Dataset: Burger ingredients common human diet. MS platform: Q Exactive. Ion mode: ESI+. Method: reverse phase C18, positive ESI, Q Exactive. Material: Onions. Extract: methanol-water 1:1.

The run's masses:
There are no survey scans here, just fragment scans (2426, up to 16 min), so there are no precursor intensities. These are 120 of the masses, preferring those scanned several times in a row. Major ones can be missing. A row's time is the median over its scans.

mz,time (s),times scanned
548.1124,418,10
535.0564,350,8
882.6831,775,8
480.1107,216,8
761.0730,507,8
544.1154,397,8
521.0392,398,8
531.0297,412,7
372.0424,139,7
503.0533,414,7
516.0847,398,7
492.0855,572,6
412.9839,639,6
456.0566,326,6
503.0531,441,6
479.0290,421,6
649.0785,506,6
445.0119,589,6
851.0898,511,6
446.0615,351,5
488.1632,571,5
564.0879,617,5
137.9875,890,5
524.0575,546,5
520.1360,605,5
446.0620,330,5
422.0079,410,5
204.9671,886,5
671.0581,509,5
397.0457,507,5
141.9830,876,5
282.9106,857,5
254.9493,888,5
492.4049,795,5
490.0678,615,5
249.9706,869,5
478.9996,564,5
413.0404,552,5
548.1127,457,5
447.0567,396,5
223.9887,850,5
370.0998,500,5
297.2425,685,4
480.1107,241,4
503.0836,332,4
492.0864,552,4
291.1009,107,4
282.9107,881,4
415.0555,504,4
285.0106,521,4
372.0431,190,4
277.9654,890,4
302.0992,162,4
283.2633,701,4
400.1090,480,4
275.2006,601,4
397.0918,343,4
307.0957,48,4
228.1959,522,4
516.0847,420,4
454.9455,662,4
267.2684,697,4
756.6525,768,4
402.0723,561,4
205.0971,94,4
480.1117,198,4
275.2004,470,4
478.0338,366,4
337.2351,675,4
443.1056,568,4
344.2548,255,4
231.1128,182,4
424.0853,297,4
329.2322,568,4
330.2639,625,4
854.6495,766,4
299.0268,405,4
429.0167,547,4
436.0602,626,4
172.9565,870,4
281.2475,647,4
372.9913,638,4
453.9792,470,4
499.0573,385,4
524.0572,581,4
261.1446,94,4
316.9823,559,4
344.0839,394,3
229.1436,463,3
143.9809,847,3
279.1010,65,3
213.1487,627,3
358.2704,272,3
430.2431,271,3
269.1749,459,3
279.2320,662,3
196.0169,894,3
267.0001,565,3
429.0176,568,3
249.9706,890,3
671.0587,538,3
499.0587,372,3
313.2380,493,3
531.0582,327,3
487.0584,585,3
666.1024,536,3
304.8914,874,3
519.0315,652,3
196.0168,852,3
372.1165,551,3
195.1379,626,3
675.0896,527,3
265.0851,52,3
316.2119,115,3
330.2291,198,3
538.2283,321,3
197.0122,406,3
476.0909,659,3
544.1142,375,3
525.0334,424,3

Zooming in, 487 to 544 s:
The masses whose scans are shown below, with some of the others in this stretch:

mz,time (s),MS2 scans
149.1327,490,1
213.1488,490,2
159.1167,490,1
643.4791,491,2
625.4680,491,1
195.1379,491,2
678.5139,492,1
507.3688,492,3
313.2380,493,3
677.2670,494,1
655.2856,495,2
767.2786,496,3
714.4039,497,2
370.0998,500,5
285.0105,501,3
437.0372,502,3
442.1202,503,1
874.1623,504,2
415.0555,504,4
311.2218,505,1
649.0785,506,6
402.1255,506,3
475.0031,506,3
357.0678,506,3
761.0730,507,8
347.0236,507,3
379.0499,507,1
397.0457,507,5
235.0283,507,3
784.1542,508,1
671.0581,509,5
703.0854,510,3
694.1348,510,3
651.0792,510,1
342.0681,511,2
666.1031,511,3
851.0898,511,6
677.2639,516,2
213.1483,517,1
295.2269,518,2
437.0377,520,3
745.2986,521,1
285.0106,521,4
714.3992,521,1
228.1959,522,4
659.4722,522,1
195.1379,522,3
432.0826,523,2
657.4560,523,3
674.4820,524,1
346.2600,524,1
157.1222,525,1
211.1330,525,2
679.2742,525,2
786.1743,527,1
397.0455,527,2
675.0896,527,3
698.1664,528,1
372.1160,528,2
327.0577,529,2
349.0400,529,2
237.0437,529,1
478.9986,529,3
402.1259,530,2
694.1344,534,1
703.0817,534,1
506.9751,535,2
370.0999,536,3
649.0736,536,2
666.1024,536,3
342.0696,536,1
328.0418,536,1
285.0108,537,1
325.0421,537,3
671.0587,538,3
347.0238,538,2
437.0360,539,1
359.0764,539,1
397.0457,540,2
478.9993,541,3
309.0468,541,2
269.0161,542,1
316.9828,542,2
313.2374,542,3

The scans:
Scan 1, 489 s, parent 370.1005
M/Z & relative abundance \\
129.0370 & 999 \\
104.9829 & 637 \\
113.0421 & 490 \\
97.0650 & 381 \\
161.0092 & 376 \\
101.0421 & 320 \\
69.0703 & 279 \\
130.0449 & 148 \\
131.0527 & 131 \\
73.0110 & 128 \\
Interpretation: Ranked ion formulas (unconfirmed): C13H24NO7S2+ 0.13. Small ions: 97.0650 C6H9O+, 69.0703 C5H9+.

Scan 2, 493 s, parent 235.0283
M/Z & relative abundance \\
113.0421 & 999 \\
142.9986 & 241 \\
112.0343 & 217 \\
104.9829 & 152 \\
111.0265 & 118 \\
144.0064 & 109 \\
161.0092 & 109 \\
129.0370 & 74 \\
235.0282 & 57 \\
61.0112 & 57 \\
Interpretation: The ion is C9H15OS3+.
Fragment ions:
61.0112 C2H5S+
104.9829 C3H5S2+
111.0265 C6H7S+
113.0421 C6H9S+
129.0370 C6H9OS+
142.9986 C6H7S2+ loss of C3H8OS
161.0092 C6H9OS2+ loss of C3H6S
235.0282 C9H15OS3+ precursor

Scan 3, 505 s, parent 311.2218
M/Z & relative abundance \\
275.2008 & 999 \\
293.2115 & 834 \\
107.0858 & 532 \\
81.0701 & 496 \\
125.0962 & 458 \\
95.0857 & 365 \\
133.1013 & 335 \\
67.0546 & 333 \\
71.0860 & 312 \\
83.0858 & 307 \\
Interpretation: The ion is C18H31O4+. Class: Fatty Acyls.
Fragment ions:
67.0546 C5H7+
71.0860 C5H11+
81.0701 C6H9+
83.0858 C6H11+
95.0857 C7H11+
107.0858 C8H11+
125.0962 C8H13O+
133.1013 C10H13+
275.2008 C18H27O2+ loss of 2 H2O
293.2115 C18H29O3+ loss of H2O

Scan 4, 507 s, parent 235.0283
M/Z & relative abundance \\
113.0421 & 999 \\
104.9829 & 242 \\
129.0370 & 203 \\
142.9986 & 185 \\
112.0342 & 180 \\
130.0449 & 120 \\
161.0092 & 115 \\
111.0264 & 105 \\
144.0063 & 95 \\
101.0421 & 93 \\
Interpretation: The ion is C9H15OS3+.
Fragment ions:
101.0421 C5H9S+
104.9829 C3H5S2+
111.0264 C6H7S+
113.0421 C6H9S+
129.0370 C6H9OS+
142.9986 C6H7S2+ loss of C3H8OS
161.0092 C6H9OS2+ loss of C3H6S

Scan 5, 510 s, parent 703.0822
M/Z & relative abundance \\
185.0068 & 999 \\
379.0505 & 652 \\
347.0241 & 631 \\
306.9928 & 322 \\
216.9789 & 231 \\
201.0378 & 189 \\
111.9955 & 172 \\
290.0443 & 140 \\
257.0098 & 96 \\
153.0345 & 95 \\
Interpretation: Ion C24H28FO21S+; neutral C24H27FO21S, RDBE 11; structure open.
Fragment ions:
257.0098 C10H6FO7+
290.0443 C11H11FO8+•

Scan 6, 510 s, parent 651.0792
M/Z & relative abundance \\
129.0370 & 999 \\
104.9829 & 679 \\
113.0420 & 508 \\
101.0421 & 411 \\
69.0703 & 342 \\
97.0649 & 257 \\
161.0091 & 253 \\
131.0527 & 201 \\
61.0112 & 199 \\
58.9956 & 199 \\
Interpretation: Small ions: 97.0649 C6H9O+, 69.0703 C5H9+.

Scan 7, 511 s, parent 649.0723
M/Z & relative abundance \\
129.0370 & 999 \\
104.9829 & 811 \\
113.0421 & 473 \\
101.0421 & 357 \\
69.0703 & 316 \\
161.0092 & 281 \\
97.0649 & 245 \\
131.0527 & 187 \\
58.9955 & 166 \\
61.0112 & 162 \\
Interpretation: Small ions: 97.0649 C6H9O+, 69.0703 C5H9+.

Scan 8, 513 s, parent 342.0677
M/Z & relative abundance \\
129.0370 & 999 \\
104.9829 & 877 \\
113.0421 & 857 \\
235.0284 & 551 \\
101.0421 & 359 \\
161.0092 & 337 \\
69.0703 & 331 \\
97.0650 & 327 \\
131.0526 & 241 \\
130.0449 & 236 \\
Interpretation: Ranked ion formulas (unconfirmed): C11H20NO7S2+ 0.88. If right, neutral C11H19NO7S2, [M+H]+. If C11H20NO7S2+: assigned ions: 235.0284 C8H11O6S+, 131.0526 C6H11OS+, 129.0370 C6H9OS+, 113.0421 C6H9S+, 101.0421 C5H9S+, 97.0650 C6H9O+, 69.0703 C5H9+.

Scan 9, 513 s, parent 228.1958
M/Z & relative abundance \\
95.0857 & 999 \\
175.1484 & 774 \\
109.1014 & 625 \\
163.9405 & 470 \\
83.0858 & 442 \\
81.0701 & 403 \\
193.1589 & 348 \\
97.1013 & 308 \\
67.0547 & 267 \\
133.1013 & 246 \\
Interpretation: The ion is C13H26NO2+. Class: Fatty Acyls.
Fragment ions:
67.0547 C5H7+
81.0701 C6H9+
83.0858 C6H11+
95.0857 C7H11+
97.1013 C7H13+
109.1014 C8H13+
133.1013 C10H13+
175.1484 C13H19+ loss of 2 H2O + NH3
193.1589 C13H21O+ loss of H2O + NH3

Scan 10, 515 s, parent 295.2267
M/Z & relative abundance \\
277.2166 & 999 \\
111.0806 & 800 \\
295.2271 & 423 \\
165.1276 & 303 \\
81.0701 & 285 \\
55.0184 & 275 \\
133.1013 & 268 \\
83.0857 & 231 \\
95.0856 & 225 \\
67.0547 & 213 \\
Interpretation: The ion is C18H31O3+.
Fragment ions:
55.0184 C3H3O+
67.0547 C5H7+
81.0701 C6H9+
83.0857 C6H11+
95.0856 C7H11+
111.0806 C7H11O+
133.1013 C10H13+
165.1276 C11H17O+
277.2166 C18H29O2+ loss of H2O
295.2271 C18H31O3+ precursor

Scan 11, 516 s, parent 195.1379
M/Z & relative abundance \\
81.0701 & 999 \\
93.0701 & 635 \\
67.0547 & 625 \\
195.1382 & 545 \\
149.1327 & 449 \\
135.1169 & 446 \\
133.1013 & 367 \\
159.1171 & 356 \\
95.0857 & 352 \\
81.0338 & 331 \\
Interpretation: The ion is C12H19O2+.
Fragment ions:
67.0547 C5H7+
81.0338 C5H5O+
81.0701 C6H9+
93.0701 C7H9+
95.0857 C7H11+
133.1013 C10H13+ loss of C2H6O2
135.1169 C10H15+ loss of C2H4O2
149.1327 C11H17+ loss of CH2O2
159.1171 C12H15+ loss of 2 H2O
195.1382 C12H19O2+ precursor

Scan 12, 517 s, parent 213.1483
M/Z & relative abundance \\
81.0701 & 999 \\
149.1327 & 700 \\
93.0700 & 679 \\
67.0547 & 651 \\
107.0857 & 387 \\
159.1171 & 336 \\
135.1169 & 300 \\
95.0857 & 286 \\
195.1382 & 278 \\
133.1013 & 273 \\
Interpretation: The ion is C12H21O3+.
Fragment ions:
67.0547 C5H7+
81.0701 C6H9+
93.0700 C7H9+
95.0857 C7H11+
107.0857 C8H11+
133.1013 C10H13+
135.1169 C10H15+ loss of C2H6O3
149.1327 C11H17+ loss of CH2O2 + H2O
159.1171 C12H15+ loss of 3 H2O
195.1382 C12H19O2+ loss of H2O

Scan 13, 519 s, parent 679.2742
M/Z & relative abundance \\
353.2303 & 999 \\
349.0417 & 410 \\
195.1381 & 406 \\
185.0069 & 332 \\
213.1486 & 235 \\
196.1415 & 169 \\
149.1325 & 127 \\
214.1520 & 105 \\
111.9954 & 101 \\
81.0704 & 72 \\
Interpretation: Small ions: 149.1325 C11H17+, 81.0704 C6H9+.

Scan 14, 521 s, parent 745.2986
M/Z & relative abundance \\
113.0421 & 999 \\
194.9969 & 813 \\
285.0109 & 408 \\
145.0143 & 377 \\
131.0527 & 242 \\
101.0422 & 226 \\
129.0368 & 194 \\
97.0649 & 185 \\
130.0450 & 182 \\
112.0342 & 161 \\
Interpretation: Small ions: 97.0649 C6H9O+.

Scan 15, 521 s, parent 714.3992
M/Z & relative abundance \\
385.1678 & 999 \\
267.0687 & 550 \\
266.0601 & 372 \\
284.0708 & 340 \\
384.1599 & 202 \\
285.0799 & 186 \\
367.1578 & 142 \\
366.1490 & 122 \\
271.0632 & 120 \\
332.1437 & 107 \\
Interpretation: Ranked ion formulas (unconfirmed): C43H56NO8+ 0.18.

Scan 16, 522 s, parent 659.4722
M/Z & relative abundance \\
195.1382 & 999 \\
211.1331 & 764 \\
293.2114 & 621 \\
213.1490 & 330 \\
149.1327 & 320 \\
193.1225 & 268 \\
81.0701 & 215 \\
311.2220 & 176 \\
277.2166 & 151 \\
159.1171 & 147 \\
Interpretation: Ranked ion formulas (unconfirmed): C36H67O10+ 0.79. If right, neutral C36H66O10, [M+H]+. If C36H67O10+: fragment formulas: 311.2220 C18H31O4+, 293.2114 C18H29O3+, 277.2166 C18H29O2+, 213.1490 C12H21O3+, 211.1331 C12H19O3+, 195.1382 C12H19O2+, 193.1225 C12H17O2+, 159.1171 C12H15+, 149.1327 C11H17+, 81.0701 C6H9+.

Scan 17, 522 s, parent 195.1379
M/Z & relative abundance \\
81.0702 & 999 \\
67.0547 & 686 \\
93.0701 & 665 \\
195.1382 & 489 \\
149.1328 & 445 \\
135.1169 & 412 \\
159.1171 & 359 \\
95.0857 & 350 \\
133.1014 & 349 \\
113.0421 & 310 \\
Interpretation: The ion is C12H19O2+. May be an in-source fragment.
Fragment ions:
67.0547 C5H7+
81.0702 C6H9+
93.0701 C7H9+
95.0857 C7H11+
133.1014 C10H13+ loss of C2H6O2
135.1169 C10H15+ loss of C2H4O2
149.1328 C11H17+ loss of CH2O2
159.1171 C12H15+ loss of 2 H2O
195.1382 C12H19O2+ precursor

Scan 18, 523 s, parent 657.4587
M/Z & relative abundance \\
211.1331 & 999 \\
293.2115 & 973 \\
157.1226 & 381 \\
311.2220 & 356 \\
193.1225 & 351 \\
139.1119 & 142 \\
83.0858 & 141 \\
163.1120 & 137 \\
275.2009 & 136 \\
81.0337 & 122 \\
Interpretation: The ion is C36H65O10+.
Fragment ions:
81.0337 C5H5O+
83.0858 C6H11+
139.1119 C9H15O+
157.1226 C9H17O2+
163.1120 C11H15O+
193.1225 C12H17O2+
211.1331 C12H19O3+
275.2009 C18H27O2+
293.2115 C18H29O3+
311.2220 C18H31O4+

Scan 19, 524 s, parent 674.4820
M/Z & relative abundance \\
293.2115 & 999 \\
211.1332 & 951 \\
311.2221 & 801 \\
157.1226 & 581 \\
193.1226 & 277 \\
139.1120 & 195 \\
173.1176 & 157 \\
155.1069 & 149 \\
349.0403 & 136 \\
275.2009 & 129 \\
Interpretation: Ion formula probably C36H68NO10+.
Fragment ions:
139.1120 C9H15O+
155.1069 C9H15O2+
157.1226 C9H17O2+
173.1176 C9H17O3+
193.1226 C12H17O2+
211.1332 C12H19O3+
275.2009 C18H27O2+
293.2115 C18H29O3+
311.2221 C18H31O4+

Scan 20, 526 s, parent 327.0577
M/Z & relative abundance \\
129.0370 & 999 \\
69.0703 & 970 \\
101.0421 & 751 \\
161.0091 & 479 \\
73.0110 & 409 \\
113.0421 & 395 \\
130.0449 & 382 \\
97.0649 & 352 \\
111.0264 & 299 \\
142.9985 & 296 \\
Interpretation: Ranked ion formulas (unconfirmed): C12H15N4O3S2+ 0.50. Small ions: 97.0649 C6H9O+, 69.0703 C5H9+.

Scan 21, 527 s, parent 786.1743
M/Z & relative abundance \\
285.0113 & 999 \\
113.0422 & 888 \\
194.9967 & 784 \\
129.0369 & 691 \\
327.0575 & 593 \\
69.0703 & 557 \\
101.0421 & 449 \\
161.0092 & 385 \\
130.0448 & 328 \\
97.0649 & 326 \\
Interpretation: Small ions: 97.0649 C6H9O+, 69.0703 C5H9+.

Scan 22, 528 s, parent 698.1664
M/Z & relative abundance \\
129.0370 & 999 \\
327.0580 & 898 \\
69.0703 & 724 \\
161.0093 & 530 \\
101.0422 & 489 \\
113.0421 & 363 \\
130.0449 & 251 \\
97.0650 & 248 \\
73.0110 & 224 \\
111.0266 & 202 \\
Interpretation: Small ions: 97.0650 C6H9O+, 69.0703 C5H9+.

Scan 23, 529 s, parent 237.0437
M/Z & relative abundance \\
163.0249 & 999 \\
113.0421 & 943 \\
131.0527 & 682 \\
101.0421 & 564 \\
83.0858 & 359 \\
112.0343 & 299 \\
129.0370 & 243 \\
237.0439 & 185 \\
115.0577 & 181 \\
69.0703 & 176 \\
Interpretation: Ion formula probably C9H17OS3+.
Fragment ions:
69.0703 C5H9+
83.0858 C6H11+
101.0421 C5H9S+
113.0421 C6H9S+
115.0577 C6H11S+
129.0370 C6H9OS+
131.0527 C6H11OS+
163.0249 C6H11OS2+ loss of C3H6S
237.0439 C9H17OS3+ precursor

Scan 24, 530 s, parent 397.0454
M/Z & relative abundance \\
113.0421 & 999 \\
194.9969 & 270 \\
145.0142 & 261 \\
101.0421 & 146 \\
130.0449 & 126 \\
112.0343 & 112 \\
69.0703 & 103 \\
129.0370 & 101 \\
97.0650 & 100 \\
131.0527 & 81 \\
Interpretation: Ranked ion formulas (unconfirmed): C14H13N4O8S+ 0.44. Small ions: 97.0650 C6H9O+, 69.0703 C5H9+.

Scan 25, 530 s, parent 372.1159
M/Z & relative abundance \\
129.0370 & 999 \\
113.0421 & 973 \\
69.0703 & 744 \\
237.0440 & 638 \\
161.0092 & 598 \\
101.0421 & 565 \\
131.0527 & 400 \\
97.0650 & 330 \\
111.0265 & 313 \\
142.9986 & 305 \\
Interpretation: Ion formula probably C20H19O7+. What was isolated is the M+1 isotope of that ion.

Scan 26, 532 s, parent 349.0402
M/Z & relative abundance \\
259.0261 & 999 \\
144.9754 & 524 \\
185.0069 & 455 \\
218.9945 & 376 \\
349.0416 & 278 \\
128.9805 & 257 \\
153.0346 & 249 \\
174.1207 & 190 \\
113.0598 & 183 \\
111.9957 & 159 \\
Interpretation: Small ions: 113.0598 C6H9O2+.

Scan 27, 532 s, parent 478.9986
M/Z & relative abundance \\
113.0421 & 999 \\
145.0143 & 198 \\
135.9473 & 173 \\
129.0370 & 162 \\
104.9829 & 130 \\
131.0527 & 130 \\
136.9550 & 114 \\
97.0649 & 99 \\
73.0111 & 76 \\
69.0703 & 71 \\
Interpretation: Small ions: 97.0649 C6H9O+, 69.0703 C5H9+.

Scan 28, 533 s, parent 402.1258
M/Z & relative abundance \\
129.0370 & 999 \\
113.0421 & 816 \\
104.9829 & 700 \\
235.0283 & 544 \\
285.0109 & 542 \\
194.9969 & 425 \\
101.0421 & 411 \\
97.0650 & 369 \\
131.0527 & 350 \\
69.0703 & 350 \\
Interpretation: Ranked ion formulas (unconfirmed): C14H28NO8S2+ 0.49. Small ions: 97.0650 C6H9O+, 69.0703 C5H9+.

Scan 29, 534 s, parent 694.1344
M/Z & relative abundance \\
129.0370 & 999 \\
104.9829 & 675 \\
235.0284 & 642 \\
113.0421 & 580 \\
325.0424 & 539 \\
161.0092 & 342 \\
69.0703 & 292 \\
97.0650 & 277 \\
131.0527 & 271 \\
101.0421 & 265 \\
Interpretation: Small ions: 97.0650 C6H9O+, 69.0703 C5H9+.

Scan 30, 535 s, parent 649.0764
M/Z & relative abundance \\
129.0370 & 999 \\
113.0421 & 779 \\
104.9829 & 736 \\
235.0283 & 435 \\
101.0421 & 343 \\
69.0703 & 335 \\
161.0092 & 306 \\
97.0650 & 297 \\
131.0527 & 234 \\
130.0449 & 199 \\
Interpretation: Small ions: 97.0650 C6H9O+, 69.0703 C5H9+.

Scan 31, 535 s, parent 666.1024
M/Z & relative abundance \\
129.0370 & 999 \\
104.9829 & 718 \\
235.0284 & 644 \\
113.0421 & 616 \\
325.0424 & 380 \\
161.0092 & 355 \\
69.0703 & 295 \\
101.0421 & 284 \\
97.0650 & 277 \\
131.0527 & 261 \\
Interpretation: Small ions: 97.0650 C6H9O+, 69.0703 C5H9+.

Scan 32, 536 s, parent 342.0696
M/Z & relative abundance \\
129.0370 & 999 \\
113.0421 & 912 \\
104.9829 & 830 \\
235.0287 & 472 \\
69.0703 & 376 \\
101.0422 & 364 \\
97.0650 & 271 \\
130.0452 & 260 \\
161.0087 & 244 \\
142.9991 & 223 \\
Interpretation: Small ions: 97.0650 C6H9O+, 69.0703 C5H9+.

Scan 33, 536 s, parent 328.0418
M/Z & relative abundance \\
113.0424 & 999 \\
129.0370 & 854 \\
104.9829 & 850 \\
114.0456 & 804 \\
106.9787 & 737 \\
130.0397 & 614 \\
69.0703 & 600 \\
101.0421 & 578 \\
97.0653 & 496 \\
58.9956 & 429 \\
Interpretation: Ranked ion formulas (unconfirmed): C12H14N3O4S2+ 0.36. Small ions: 97.0653 C6H9O+, 69.0703 C5H9+.

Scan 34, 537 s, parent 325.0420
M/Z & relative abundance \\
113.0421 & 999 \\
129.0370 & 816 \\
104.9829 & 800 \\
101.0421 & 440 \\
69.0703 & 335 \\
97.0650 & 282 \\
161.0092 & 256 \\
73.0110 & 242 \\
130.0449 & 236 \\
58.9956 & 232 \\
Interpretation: Ranked ion formulas (unconfirmed): C12H13N4O3S2+ 0.59. If right, neutral C12H12N4O3S2, [M+H]+. If C12H13N4O3S2+: peaks explained: 129.0370 C6H9OS+, 113.0421 C6H9S+, 104.9829 C3H5S2+, 101.0421 C5H9S+, 97.0650 C6H9O+, 73.0110 C3H5S+, 69.0703 C5H9+, 58.9956 C2H3S+.

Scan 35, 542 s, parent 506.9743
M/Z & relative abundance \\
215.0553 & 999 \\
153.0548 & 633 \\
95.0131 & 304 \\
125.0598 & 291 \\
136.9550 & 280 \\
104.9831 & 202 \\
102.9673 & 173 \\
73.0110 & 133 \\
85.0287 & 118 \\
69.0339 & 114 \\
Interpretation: Small ions: 153.0548 C8H9O3+, 125.0598 C7H9O2+, 95.0131 C5H3O2+, 85.0287 C4H5O2+, 69.0339 C4H5O+.

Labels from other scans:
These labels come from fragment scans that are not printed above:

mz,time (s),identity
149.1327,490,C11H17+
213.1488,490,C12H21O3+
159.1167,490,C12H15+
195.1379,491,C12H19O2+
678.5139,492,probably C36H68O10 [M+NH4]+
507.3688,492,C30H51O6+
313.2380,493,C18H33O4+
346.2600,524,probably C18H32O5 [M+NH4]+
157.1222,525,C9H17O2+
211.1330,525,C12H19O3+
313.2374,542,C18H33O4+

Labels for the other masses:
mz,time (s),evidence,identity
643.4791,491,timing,probably [M+H-H2O]+ of the molecule that gives 678.5139 (C36H68O10)
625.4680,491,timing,probably [M+H-2H2O]+ of the molecule that gives 678.5139 (C36H68O10)
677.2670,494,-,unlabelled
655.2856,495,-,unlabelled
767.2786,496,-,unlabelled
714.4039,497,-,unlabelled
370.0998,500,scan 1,unlabelled
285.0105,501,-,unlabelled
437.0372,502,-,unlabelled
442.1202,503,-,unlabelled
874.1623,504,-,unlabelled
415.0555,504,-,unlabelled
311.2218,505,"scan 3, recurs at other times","C18H31O4+ (perhaps background, or a peak's tail)"
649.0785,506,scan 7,unlabelled
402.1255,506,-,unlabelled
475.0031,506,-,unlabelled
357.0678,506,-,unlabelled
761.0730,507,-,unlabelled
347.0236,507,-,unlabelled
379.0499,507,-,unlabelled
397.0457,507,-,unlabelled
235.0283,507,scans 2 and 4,C9H15OS3+
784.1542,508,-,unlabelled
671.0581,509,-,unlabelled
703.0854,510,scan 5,C24H28FO21S+
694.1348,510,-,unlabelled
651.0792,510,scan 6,unlabelled
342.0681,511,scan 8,unlabelled
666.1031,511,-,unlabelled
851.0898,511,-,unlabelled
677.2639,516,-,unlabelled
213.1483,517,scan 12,C12H21O3+
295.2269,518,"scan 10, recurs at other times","C18H31O3+ (perhaps background, or a peak's tail)"
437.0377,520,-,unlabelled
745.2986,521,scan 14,unlabelled
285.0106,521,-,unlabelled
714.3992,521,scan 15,unlabelled
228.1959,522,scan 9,C13H26NO2+
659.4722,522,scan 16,unlabelled
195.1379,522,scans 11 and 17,C12H19O2+
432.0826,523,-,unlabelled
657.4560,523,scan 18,C36H65O10+
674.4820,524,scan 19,tentatively C36H68NO10+
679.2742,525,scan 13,unlabelled
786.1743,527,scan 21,unlabelled
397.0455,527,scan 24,unlabelled
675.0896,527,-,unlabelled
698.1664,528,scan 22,unlabelled
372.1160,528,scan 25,perhaps an isotope peak of C20H19O7+
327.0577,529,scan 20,unlabelled
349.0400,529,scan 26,unlabelled
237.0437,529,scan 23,tentatively C9H17OS3+
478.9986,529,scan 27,unlabelled
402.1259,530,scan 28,unlabelled
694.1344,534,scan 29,unlabelled
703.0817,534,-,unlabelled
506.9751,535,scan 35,unlabelled
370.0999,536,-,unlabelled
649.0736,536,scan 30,unlabelled
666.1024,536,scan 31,unlabelled
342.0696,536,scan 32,unlabelled
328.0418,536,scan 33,unlabelled
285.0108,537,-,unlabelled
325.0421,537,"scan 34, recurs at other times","unlabelled (perhaps background, or a peak's tail)"
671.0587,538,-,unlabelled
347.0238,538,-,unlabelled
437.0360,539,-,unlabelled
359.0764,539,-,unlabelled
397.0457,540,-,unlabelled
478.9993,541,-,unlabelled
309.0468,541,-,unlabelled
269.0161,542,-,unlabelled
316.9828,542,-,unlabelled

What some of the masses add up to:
- At 492 s, 3 masses probably come from one molecule, C36H68O10: 678.5139 [M+NH4]+, 643.4791 [M+H-H2O]+ and 625.4680 [M+H-2H2O]+.